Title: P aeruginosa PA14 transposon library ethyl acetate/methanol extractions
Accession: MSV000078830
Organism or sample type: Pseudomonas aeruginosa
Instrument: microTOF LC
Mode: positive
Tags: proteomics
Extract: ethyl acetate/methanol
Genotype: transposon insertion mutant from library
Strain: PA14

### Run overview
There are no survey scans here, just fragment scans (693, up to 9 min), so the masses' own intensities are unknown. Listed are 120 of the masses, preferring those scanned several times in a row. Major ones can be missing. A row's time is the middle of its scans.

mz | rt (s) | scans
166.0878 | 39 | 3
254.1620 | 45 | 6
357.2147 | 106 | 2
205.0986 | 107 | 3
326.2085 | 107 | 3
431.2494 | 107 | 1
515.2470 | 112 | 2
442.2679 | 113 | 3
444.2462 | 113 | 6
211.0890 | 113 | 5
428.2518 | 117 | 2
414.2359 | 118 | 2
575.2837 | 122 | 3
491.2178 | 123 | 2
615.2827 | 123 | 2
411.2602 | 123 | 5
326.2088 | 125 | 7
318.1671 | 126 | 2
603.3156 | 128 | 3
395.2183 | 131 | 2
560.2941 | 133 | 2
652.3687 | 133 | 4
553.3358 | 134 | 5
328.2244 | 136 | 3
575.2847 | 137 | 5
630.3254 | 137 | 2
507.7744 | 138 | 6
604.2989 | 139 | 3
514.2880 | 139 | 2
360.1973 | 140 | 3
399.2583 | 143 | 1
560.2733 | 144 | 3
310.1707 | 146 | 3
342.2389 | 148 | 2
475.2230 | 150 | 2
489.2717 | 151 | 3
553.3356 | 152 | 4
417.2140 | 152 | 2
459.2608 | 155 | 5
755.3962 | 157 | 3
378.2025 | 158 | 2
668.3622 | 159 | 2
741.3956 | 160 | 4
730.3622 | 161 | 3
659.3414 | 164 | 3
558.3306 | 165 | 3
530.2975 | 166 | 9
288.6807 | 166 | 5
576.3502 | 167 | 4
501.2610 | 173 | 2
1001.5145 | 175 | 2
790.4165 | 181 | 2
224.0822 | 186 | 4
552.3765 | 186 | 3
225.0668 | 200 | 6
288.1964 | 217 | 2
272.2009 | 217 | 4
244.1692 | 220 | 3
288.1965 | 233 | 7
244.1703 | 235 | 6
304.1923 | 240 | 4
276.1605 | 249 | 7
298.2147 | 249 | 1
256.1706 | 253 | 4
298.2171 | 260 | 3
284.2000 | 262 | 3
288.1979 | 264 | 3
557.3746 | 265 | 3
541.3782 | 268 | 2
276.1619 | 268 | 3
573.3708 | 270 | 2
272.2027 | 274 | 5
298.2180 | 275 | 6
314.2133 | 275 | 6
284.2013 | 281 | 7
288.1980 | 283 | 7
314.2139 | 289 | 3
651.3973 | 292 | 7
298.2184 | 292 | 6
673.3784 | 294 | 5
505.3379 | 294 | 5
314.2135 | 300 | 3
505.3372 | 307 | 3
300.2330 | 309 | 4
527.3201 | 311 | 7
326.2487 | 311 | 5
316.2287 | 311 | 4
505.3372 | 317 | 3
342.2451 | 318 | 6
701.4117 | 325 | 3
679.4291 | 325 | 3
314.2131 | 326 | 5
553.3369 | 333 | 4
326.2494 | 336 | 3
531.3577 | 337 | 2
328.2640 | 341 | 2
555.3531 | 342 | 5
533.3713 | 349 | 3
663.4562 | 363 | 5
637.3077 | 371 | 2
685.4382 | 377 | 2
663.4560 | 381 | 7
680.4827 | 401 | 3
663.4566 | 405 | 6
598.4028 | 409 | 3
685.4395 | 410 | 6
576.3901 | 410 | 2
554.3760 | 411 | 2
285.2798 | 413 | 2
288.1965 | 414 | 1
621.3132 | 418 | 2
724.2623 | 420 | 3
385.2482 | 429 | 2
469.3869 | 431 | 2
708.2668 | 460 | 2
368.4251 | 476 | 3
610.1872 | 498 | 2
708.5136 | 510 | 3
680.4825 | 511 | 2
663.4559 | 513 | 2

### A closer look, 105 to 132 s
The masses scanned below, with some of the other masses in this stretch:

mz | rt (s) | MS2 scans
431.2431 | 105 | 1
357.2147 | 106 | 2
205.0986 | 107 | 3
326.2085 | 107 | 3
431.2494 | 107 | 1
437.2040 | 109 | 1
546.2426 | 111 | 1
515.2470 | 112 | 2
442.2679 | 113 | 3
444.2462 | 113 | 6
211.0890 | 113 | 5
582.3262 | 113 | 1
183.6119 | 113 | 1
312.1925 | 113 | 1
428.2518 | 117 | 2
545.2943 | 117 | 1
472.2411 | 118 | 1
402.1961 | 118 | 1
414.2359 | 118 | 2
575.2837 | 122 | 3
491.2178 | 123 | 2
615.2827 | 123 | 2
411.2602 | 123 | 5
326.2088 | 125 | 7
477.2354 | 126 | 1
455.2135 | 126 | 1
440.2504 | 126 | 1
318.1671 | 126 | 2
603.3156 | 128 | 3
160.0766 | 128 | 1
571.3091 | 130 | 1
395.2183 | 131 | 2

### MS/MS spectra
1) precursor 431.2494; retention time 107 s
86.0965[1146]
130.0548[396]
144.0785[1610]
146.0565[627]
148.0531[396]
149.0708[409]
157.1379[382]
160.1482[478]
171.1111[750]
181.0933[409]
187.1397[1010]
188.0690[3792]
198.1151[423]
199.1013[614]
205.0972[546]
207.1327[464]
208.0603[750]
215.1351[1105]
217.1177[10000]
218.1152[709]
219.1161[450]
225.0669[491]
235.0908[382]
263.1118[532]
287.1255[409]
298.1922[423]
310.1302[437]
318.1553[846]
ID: Likely formula C19H34N4O7 ([M+H]+, ion C19H35N4O7+). Likely class: Polypeptides. A better scan would help confirm this.
Peak assignments:
  318.1553 C14H24NO7+ loss of C5H11N3
  298.1922 C18H24N3O+
  263.1118 C11H19O7+ loss of C8H16N4
  225.0669 C13H9N2O2+
  219.1161 C17H15+
  217.1177 C9H17N2O4+
  208.0603 C10H10NO4+
  207.1327 C8H19N2O4+
  205.0972 C11H13N2O2+
  199.1013 C4H15N4O5+
  181.0933 C4H13N4O4+
  171.1111 C8H15N2O2+
  149.0708 C8H9N2O+
  146.0565 C4H8N3O3+
  86.0965 C5H12N+

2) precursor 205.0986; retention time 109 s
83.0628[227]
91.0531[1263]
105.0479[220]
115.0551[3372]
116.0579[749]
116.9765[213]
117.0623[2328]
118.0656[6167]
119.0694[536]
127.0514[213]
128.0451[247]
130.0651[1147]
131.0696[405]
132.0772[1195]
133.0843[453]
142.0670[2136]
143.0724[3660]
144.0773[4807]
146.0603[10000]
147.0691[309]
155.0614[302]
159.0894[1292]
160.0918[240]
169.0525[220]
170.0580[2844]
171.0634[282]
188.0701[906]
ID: [M+H]+ of C11H12N2O2, probably Tryptophan, NC(Cc1c[nH]c2ccccc12)C(=O)O. Likely class: Indoles and derivatives.
Peak assignments:
  188.0701 C11H10NO2+ loss of NH3
  170.0580 C11H8NO+ loss of H2O + NH3
  146.0603 C9H8NO+ loss of C2H5NO
  130.0651 C9H8N+ indolylmethyl (quinolinium)
  118.0656 C8H8N+ loss of C3H5NO2
  115.0551 C9H7+ loss of C2H6N2O2
  91.0531 C7H7+ loss of C4H6N2O2
Candidates for C11H12N2O2 [M+H]+, with the chance of each:
  Tryptophan, NC(Cc1c[nH]c2ccccc12)C(=O)O (0.71)
  none of these (0.29)

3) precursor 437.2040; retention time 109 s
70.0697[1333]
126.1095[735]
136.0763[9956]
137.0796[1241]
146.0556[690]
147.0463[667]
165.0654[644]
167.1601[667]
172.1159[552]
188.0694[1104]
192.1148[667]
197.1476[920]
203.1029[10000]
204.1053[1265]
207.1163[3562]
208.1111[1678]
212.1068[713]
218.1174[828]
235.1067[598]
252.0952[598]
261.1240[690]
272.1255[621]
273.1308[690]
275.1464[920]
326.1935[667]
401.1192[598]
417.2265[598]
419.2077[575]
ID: Likely formula C20H28N4O7 ([M+H]+, ion C20H29N4O7+). Likely class: Polypeptides. A better scan would help confirm this.
Peak assignments:
  326.1935 C17H28NO5+ loss of C3HN3O2
  275.1464 C13H23O6+ loss of C7H6N4O
  273.1308 C13H21O6+ loss of C7H8N4O
  261.1240 C14H17N2O3+ loss of C6H12N2O4
  235.1067 C12H15N2O3+
  218.1174 C13H16NO2+
  212.1068 C14H14NO+
  208.1111 C15H14N+
  207.1163 C16H15+
  203.1029 C8H15N2O4+
  188.0694 C11H10NO2+
  165.0654 C8H9N2O2+
  146.0556 C4H8N3O3+
  136.0763 C8H10NO+
Candidates for C20H28N4O7 [M+H]+, with the chance of each:
  CC(NC(=O)C(N)Cc1ccc(O)cc1)C(=O)N1CCCC1C(=O)NC(CO)C(=O)O (in silico) (0.09)
  CC(N)C(=O)NC(Cc1ccc(O)cc1)C(=O)N1CCCC1C(=O)NC(CO)C(=O)O (in silico) (0.06)
  none of these (0.85)

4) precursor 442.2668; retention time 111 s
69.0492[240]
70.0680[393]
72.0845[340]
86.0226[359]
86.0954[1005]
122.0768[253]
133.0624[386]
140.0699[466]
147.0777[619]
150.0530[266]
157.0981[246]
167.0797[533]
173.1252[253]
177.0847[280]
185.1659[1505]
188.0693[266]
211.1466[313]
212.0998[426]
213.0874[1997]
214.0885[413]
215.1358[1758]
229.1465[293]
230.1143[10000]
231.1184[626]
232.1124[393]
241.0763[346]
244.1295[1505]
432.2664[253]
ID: Ion formula probably C20H36N5O6+. A better scan would help confirm this.
Peak assignments:
  244.1295 C10H18N3O4+ loss of C10H18N2O2
  230.1143 C9H16N3O4+
  213.0874 C9H13N2O4+
  185.1659 C10H21N2O+
  147.0777 C5H11N2O3+
  140.0699 C7H10NO2+
  86.0954 C5H12N+

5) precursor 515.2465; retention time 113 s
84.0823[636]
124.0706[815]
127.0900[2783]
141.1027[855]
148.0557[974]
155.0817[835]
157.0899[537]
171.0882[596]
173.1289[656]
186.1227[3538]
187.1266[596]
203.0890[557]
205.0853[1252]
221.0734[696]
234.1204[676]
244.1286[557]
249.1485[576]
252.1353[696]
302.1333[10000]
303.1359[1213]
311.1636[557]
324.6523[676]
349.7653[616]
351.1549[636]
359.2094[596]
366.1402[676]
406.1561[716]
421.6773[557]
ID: Likely formula C21H34N6O9 ([M+H]+, ion C21H35N6O9+). Likely class: Carboxylic acids and derivatives. A better scan would help confirm this.
Peak assignments:
  366.1402 C15H20N5O6+ loss of C6H15NO3
  244.1286 C10H18N3O4+
  234.1204 C7H16N5O4+
  221.0734 C14H9N2O+
  186.1227 C8H16N3O2+
  173.1289 C8H17N2O2+
  171.0882 C6H11N4O2+
  155.0817 C7H11N2O2+
  141.1027 C7H13N2O+
  84.0823 C5H10N+
Candidates for C21H34N6O9 [M+H]+, with the chance of each:
  CC(C)C(NC(=O)C(N)CC(N)=O)C(=O)N1CCCC1C(=O)NCC(=O)NC(CCC(=O)O)C(=O)O (in silico) (0.19)
  none of these (0.81)

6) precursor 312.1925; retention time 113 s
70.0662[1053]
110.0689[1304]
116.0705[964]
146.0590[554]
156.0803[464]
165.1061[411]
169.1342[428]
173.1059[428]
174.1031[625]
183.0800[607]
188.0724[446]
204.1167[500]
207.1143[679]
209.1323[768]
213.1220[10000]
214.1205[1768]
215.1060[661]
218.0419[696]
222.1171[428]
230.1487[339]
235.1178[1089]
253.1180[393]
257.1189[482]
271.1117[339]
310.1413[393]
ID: Tentatively Val-pro-pro, CC(C)C(N)C(=O)N1CCCC1C(=O)N1CCCC1C(=O)O or a related isomer (C15H25N3O4, [M+H]+).
Peak assignments:
  215.1060 C14H15O2+
  213.1220 C10H17N2O3+ loss of C5H9NO
  207.1143 C11H15N2O2+ loss of C4H11NO2
  183.0800 C13H11O+
  169.1342 C9H17N2O+ loss of C6H9NO3
  156.0803 C11H10N+
  146.0590 C9H8NO+
  116.0705 C5H10NO2+ loss of C10H16N2O2
  70.0662 C4H8N+

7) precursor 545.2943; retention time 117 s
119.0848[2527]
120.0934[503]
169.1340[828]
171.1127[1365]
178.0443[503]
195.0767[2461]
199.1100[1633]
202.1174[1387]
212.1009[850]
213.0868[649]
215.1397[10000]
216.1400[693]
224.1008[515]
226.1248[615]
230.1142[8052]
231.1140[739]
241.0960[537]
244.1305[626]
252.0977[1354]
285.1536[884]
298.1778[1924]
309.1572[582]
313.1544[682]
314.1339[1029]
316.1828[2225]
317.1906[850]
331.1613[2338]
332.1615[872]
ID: Likely formula C23H40N6O9 ([M+H]+, ion C23H41N6O9+). Likely class: Carboxylic acids and derivatives. A better scan would help confirm this.
Peak assignments:
  331.1613 C13H23N4O6+
  317.1906 C12H25N6O4+
  316.1828 C9H26N5O7+
  252.0977 C11H14N3O4+
  241.0960 C14H13N2O2+
  231.1140 C13H15N2O2+
  230.1142 C9H16N3O4+
  226.1248 C15H16NO+
  216.1400 C14H18NO+
  215.1397 C10H19N2O3+
  202.1174 C8H16N3O3+
  195.0767 C9H11N2O3+
  171.1127 C8H15N2O2+
  169.1340 C9H17N2O+
  119.0848 C9H11+
Candidates for C23H40N6O9 [M+H]+, with the chance of each:
  CC(C)C(NC(=O)C1CCCN1C(=O)C(NC(=O)C(CCC(N)=O)NC(=O)C(N)C(C)O)C(C)O)C(=O)O (in silico) (0.15)
  none of these (0.85)

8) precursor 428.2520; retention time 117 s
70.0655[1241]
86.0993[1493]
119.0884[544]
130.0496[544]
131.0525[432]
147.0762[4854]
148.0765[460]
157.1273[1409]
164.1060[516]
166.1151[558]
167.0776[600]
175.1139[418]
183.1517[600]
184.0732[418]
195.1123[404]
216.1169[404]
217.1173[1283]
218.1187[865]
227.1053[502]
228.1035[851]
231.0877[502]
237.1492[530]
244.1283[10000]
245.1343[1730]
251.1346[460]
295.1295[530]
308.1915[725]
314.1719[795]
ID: Likely formula C19H33N5O6 ([M+H]+, ion C19H34N5O6+). Likely class: Polypeptides. A better scan would help confirm this.
Peak assignments:
  314.1719 C14H24N3O5+ loss of C5H10N2O
  308.1915 C11H26N5O5+ loss of C8H8O
  295.1295 C14H19N2O5+ loss of C5H15N3O
  251.1346 C8H19N4O5+ loss of C11H15NO
  244.1283 C10H18N3O4+ loss of C9H16N2O2
  237.1492 C14H21O3+ loss of C5H13N5O3
  228.1035 C14H14NO2+
  227.1053 C15H15O2+
  218.1187 C13H16NO2+
  217.1173 C9H17N2O4+
  195.1123 C10H15N2O2+
  164.1060 C10H14NO+
  148.0765 C9H10NO+
  147.0762 C5H11N2O3+
  130.0496 C5H8NO3+
  70.0655 C4H8N+
Candidates for C19H33N5O6 [M+H]+, with the chance of each:
  CCC(C)C(NC(=O)C(C)N)C(=O)N1CCCC1C(=O)NC(CCC(N)=O)C(=O)O (in silico) (0.12)
  CC(C)CC(NC(=O)C(C)N)C(=O)N1CCCC1C(=O)NC(CCC(N)=O)C(=O)O (in silico) (0.08)
  none of these (0.80)

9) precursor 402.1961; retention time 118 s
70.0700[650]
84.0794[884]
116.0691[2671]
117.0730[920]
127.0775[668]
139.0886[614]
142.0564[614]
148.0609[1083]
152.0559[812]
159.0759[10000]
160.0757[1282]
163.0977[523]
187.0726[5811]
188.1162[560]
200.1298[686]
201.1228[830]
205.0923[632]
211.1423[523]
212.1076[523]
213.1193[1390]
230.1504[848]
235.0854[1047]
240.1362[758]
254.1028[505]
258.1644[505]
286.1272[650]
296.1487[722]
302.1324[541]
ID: Ion formula probably C15H32NO11+. This spectrum alone may not be enough to confirm it. Much of the strong signal is not assigned to this ion.

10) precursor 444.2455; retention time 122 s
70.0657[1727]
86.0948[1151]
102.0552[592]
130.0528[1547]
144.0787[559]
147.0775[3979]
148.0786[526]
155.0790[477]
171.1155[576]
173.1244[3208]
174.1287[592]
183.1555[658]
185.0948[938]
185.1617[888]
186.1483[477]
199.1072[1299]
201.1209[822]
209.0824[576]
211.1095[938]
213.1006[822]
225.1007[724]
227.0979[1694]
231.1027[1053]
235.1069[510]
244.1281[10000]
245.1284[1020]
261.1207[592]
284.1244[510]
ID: Likely formula C19H33N5O7 ([M+H]+, ion C19H34N5O7+). A better scan would help confirm this.
Peak assignments:
  284.1244 C12H18N3O5+ loss of C7H16N2O2
  261.1207 C9H17N4O5+ loss of C10H17NO2
  244.1281 C10H18N3O4+
  235.1069 C12H15N2O3+
  231.1027 C14H15O3+
  227.0979 C5H15N4O6+
  199.1072 C9H15N2O3+
  186.1483 C10H20NO2+
  185.0948 C13H13O+
  171.1155 C13H15+
  147.0775 C5H11N2O3+
  102.0552 C4H8NO2+
  86.0948 C5H12N+
  70.0657 C4H8N+
Candidates for C19H33N5O7 [M+H]+, with the chance of each:
  CC(C)C(NC(=O)C(N)C(C)O)C(=O)N1CCCC1C(=O)NC(CCC(N)=O)C(=O)O (in silico) (0.06)
  CCC(C)C(NC(=O)C(N)CO)C(=O)N1CCCC1C(=O)NC(CCC(N)=O)C(=O)O (in silico) (0.04)
  none of these (0.90)

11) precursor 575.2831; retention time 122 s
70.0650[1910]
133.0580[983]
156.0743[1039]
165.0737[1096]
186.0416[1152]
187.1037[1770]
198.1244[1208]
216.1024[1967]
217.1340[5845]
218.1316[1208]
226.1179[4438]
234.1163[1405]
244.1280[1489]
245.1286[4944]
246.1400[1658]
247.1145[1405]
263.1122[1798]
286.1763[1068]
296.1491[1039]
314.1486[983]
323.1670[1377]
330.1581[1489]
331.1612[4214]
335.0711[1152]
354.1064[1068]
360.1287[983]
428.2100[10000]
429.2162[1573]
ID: Tentatively NC(=O)CCC(NC(=O)C1CCCN1C(=O)C1CCCN1C(=O)C(N)Cc1ccccc1)C(=O)NC(CO)C(=O)O or a related isomer (C27H38N6O8, [M+H]+). Likely class: Polypeptides. A better scan would help confirm this.
Peak assignments:
  360.1287 C16H18N5O5+
  335.0711 C12H11N6O6+
  286.1763 C13H24N3O4+
  245.1286 C14H17N2O2+
  226.1179 C10H16N3O3+
  217.1340 C13H17N2O+
  216.1024 C13H14NO2+
  198.1244 C9H16N3O2+
  70.0650 C4H8N+

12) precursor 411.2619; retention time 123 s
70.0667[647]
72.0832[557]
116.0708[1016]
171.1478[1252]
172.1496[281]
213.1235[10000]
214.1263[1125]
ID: [M+H]+ of C20H34N4O5; probably CC(C)C(N)C(=O)NC(C(=O)N1CCCC1C(=O)N1CCCC1C(=O)O)C(C)C or a near isomer. Likely class: Polypeptides.
Peak assignments:
  213.1235 C10H17N2O3+ loss of C10H18N2O2
  171.1478 C9H19N2O+
  116.0708 C5H10NO2+
  70.0667 C4H8N+

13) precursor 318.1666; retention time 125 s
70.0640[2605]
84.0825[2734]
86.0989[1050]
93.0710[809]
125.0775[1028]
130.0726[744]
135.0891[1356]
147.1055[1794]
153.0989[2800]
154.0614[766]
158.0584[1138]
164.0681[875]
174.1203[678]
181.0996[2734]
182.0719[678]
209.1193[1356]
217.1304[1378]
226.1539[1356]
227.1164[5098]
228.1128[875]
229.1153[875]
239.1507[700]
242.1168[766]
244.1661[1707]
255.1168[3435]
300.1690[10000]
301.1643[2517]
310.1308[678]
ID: Ion formula probably C13H24N3O6+. This spectrum alone may not be enough to confirm it.
Peak assignments:
  244.1661 C11H22N3O3+ loss of C2H2O3
  228.1128 C13H14N3O+
  226.1539 C11H20N3O2+ loss of C2H4O4
  209.1193 C12H17O3+ loss of CH7N3O3
  158.0584 C10H8NO+
  154.0614 C6H8N3O2+ loss of C7H16O4
  93.0710 C7H9+
  84.0825 C5H10N+
  70.0640 C4H8N+
Candidates for C13H23N3O6 [M+H]+, with the chance of each:
  Leu-Asp-Ala, CC(C)CC(N)C(=O)NC(CC(=O)O)C(=O)NC(C)C(=O)O (0.08)
  Ile-Asp-Ala, CCC(C)C(N)C(=O)NC(CC(=O)O)C(=O)NC(C)C(=O)O (0.05)
  none of these (0.87)

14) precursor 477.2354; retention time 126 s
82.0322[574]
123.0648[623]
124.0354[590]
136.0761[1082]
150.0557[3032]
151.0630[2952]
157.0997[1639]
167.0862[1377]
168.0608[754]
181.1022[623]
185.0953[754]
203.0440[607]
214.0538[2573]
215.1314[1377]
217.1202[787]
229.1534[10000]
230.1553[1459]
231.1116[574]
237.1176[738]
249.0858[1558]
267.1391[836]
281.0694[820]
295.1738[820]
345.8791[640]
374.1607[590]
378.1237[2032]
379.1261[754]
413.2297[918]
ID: Likely formula C20H36N4O7S ([M+H]+, ion C20H37N4O7S+). A better scan would help confirm this.
Peak assignments:
  374.1607 C17H28NO6S+ loss of C3H9N3O
  281.0694 C10H17O7S+ loss of C10H20N4
  231.1116 C13H15N2O2+
  229.1534 C11H21N2O3+
  214.0538 C9H12NO3S+
  185.0953 C13H13O+
  157.0997 C12H13+
  150.0557 C8H8NO2+
  136.0761 C8H10NO+

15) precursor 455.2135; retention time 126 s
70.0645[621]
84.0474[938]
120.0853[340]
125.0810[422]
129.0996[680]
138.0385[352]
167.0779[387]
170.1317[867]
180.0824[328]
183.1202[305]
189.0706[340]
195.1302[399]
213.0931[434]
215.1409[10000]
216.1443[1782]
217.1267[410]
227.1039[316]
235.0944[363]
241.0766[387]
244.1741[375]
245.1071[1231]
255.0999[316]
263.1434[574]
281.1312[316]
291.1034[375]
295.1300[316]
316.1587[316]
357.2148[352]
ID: Likely formula C20H30N4O8 ([M+H]+, ion C20H31N4O8+). A better scan would help confirm this.
Peak assignments:
  213.0931 C14H13O2+
  125.0810 C5H9N4+
  70.0645 C4H8N+
Candidates for C20H30N4O8 [M+H]+, with the chance of each:
  CC(C)C(NC(=O)C1CCCN1C(=O)C(CCC(=O)O)NC(=O)C1CCC(=O)N1)C(=O)O (in silico) (0.13)
  none of these (0.87)

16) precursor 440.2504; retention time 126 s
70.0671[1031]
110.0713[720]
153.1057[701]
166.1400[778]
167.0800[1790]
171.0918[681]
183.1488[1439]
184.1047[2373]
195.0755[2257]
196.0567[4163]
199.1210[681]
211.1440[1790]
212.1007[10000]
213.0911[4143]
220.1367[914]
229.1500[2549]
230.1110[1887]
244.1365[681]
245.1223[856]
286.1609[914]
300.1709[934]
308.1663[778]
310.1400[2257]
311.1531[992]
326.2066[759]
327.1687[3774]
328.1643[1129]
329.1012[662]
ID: Ion formula probably C20H34N5O6+. May be an in-source fragment.
Peak assignments:
  311.1531 C17H19N4O2+
  310.1400 C14H20N3O5+ loss of C6H14N2O
  300.1709 C17H22N3O2+
  245.1223 C9H17N4O4+ loss of C11H17NO2
  213.0911 C14H13O2+
  211.1440 C11H19N2O2+
  196.0567 C4H10N3O6+
  195.0755 C9H11N2O3+
  183.1488 C10H19N2O+
  171.0918 C11H11N2+
  110.0713 C5H8N3+

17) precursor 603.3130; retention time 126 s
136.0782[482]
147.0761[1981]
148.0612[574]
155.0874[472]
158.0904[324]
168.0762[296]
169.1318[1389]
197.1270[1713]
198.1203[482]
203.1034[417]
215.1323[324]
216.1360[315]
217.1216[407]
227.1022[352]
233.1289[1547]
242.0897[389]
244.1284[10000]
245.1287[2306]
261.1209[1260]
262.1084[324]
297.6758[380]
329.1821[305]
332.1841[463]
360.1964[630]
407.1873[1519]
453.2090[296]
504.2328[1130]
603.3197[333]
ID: Ion formula probably C29H43N6O8+. A better scan would help confirm this.
Peak assignments:
  603.3197 C29H43N6O8+ precursor
  504.2328 C25H34N3O8+ loss of C4H9N3
  360.1964 C24H26NO2+
  245.1287 C14H17N2O2+
  244.1284 C10H18N3O4+
  233.1289 C13H17N2O2+
  147.0761 C5H11N2O3+
Candidates for C29H42N6O8 [M+H]+, with the chance of each:
  CC(C)C(N)C(=O)N1CCCC1C(=O)NC(Cc1ccc(O)cc1)C(=O)N1CCCC1C(=O)NC(CCC(N)=O)C(=O)O (0.21)
  CC(C)C(NC(=O)C1CCCN1)C(=O)NC(Cc1ccc(O)cc1)C(=O)NC(CCC(N)=O)C(=O)N1CCCC1C(=O)O (in silico) (0.03)
  none of these (0.76)

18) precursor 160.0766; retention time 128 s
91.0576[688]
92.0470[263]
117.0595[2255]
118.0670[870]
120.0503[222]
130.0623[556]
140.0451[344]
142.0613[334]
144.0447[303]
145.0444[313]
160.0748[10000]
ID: Ion formula probably C10H10NO+. A better scan would help confirm this.

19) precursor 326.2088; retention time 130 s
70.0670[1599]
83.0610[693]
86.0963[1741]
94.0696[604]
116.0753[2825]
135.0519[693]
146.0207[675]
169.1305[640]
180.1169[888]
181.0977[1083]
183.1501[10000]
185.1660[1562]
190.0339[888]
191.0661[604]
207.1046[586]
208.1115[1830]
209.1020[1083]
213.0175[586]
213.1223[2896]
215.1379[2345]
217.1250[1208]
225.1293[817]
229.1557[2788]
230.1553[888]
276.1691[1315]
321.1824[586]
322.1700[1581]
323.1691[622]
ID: Ion formula probably C16H28N3O4+. May be an in-source fragment.
Peak assignments:
  276.1691 C15H22N3O2+
  230.1553 C15H20NO+
  229.1557 C11H21N2O3+ loss of C5H7NO
  215.1379 C10H19N2O3+ loss of C6H9NO
  213.1223 C10H17N2O3+ loss of C6H11NO
  208.1115 C15H14N+
  185.1660 C10H21N2O+ loss of C6H7NO3
  183.1501 C10H19N2O+ loss of C6H9NO3
  181.0977 C9H13N2O2+ loss of C7H15NO2
  146.0207 C3H4N3O4+ loss of C13H24
  86.0963 C5H12N+
  83.0610 C4H7N2+
  70.0670 C4H8N+

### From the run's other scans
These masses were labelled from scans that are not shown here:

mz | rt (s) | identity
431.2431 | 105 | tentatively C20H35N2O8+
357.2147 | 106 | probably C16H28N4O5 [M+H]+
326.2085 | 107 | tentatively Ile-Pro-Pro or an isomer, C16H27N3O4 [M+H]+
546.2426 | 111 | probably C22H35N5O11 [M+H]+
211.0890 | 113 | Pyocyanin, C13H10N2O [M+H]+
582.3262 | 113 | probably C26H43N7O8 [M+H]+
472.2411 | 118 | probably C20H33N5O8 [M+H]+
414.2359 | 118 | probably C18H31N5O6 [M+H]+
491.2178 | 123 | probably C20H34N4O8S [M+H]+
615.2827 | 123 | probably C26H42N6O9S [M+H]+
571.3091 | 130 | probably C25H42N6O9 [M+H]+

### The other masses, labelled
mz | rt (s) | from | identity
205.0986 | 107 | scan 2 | likely Tryptophan, C11H12N2O2 [M+H]+
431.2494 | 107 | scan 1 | probably C19H34N4O7 [M+H]+
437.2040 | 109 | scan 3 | probably C20H28N4O7 [M+H]+
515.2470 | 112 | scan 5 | probably C21H34N6O9 [M+H]+
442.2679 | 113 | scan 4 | tentatively C20H36N5O6+
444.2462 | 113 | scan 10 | probably C19H33N5O7 [M+H]+
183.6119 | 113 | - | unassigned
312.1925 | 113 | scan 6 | tentatively Val-pro-pro or an isomer, C15H25N3O4 [M+H]+
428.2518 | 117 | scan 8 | probably C19H33N5O6 [M+H]+
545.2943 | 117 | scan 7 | probably C23H40N6O9 [M+H]+
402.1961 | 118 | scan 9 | tentatively C15H32NO11+ (the spectrum may be mixed)
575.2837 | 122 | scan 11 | tentatively NC(=O)CCC(NC(=O)C1CCCN1C(=O)C1CCCN1C(=O)C(N)Cc1ccccc1)C(=O)NC(CO)C(=O)O or an isomer, C27H38N6O8 [M+H]+
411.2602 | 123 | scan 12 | likely CC(C)C(N)C(=O)NC(C(=O)N1CCCC1C(=O)N1CCCC1C(=O)O)C(C)C or an isomer, C20H34N4O5 [M+H]+
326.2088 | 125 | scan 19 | tentatively C16H28N3O4+
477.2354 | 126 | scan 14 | probably C20H36N4O7S [M+H]+
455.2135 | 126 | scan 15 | probably C20H30N4O8 [M+H]+
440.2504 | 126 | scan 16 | tentatively C20H34N5O6+
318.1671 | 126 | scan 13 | tentatively C13H24N3O6+
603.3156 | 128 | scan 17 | tentatively C29H43N6O8+
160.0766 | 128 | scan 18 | tentatively C10H10NO+
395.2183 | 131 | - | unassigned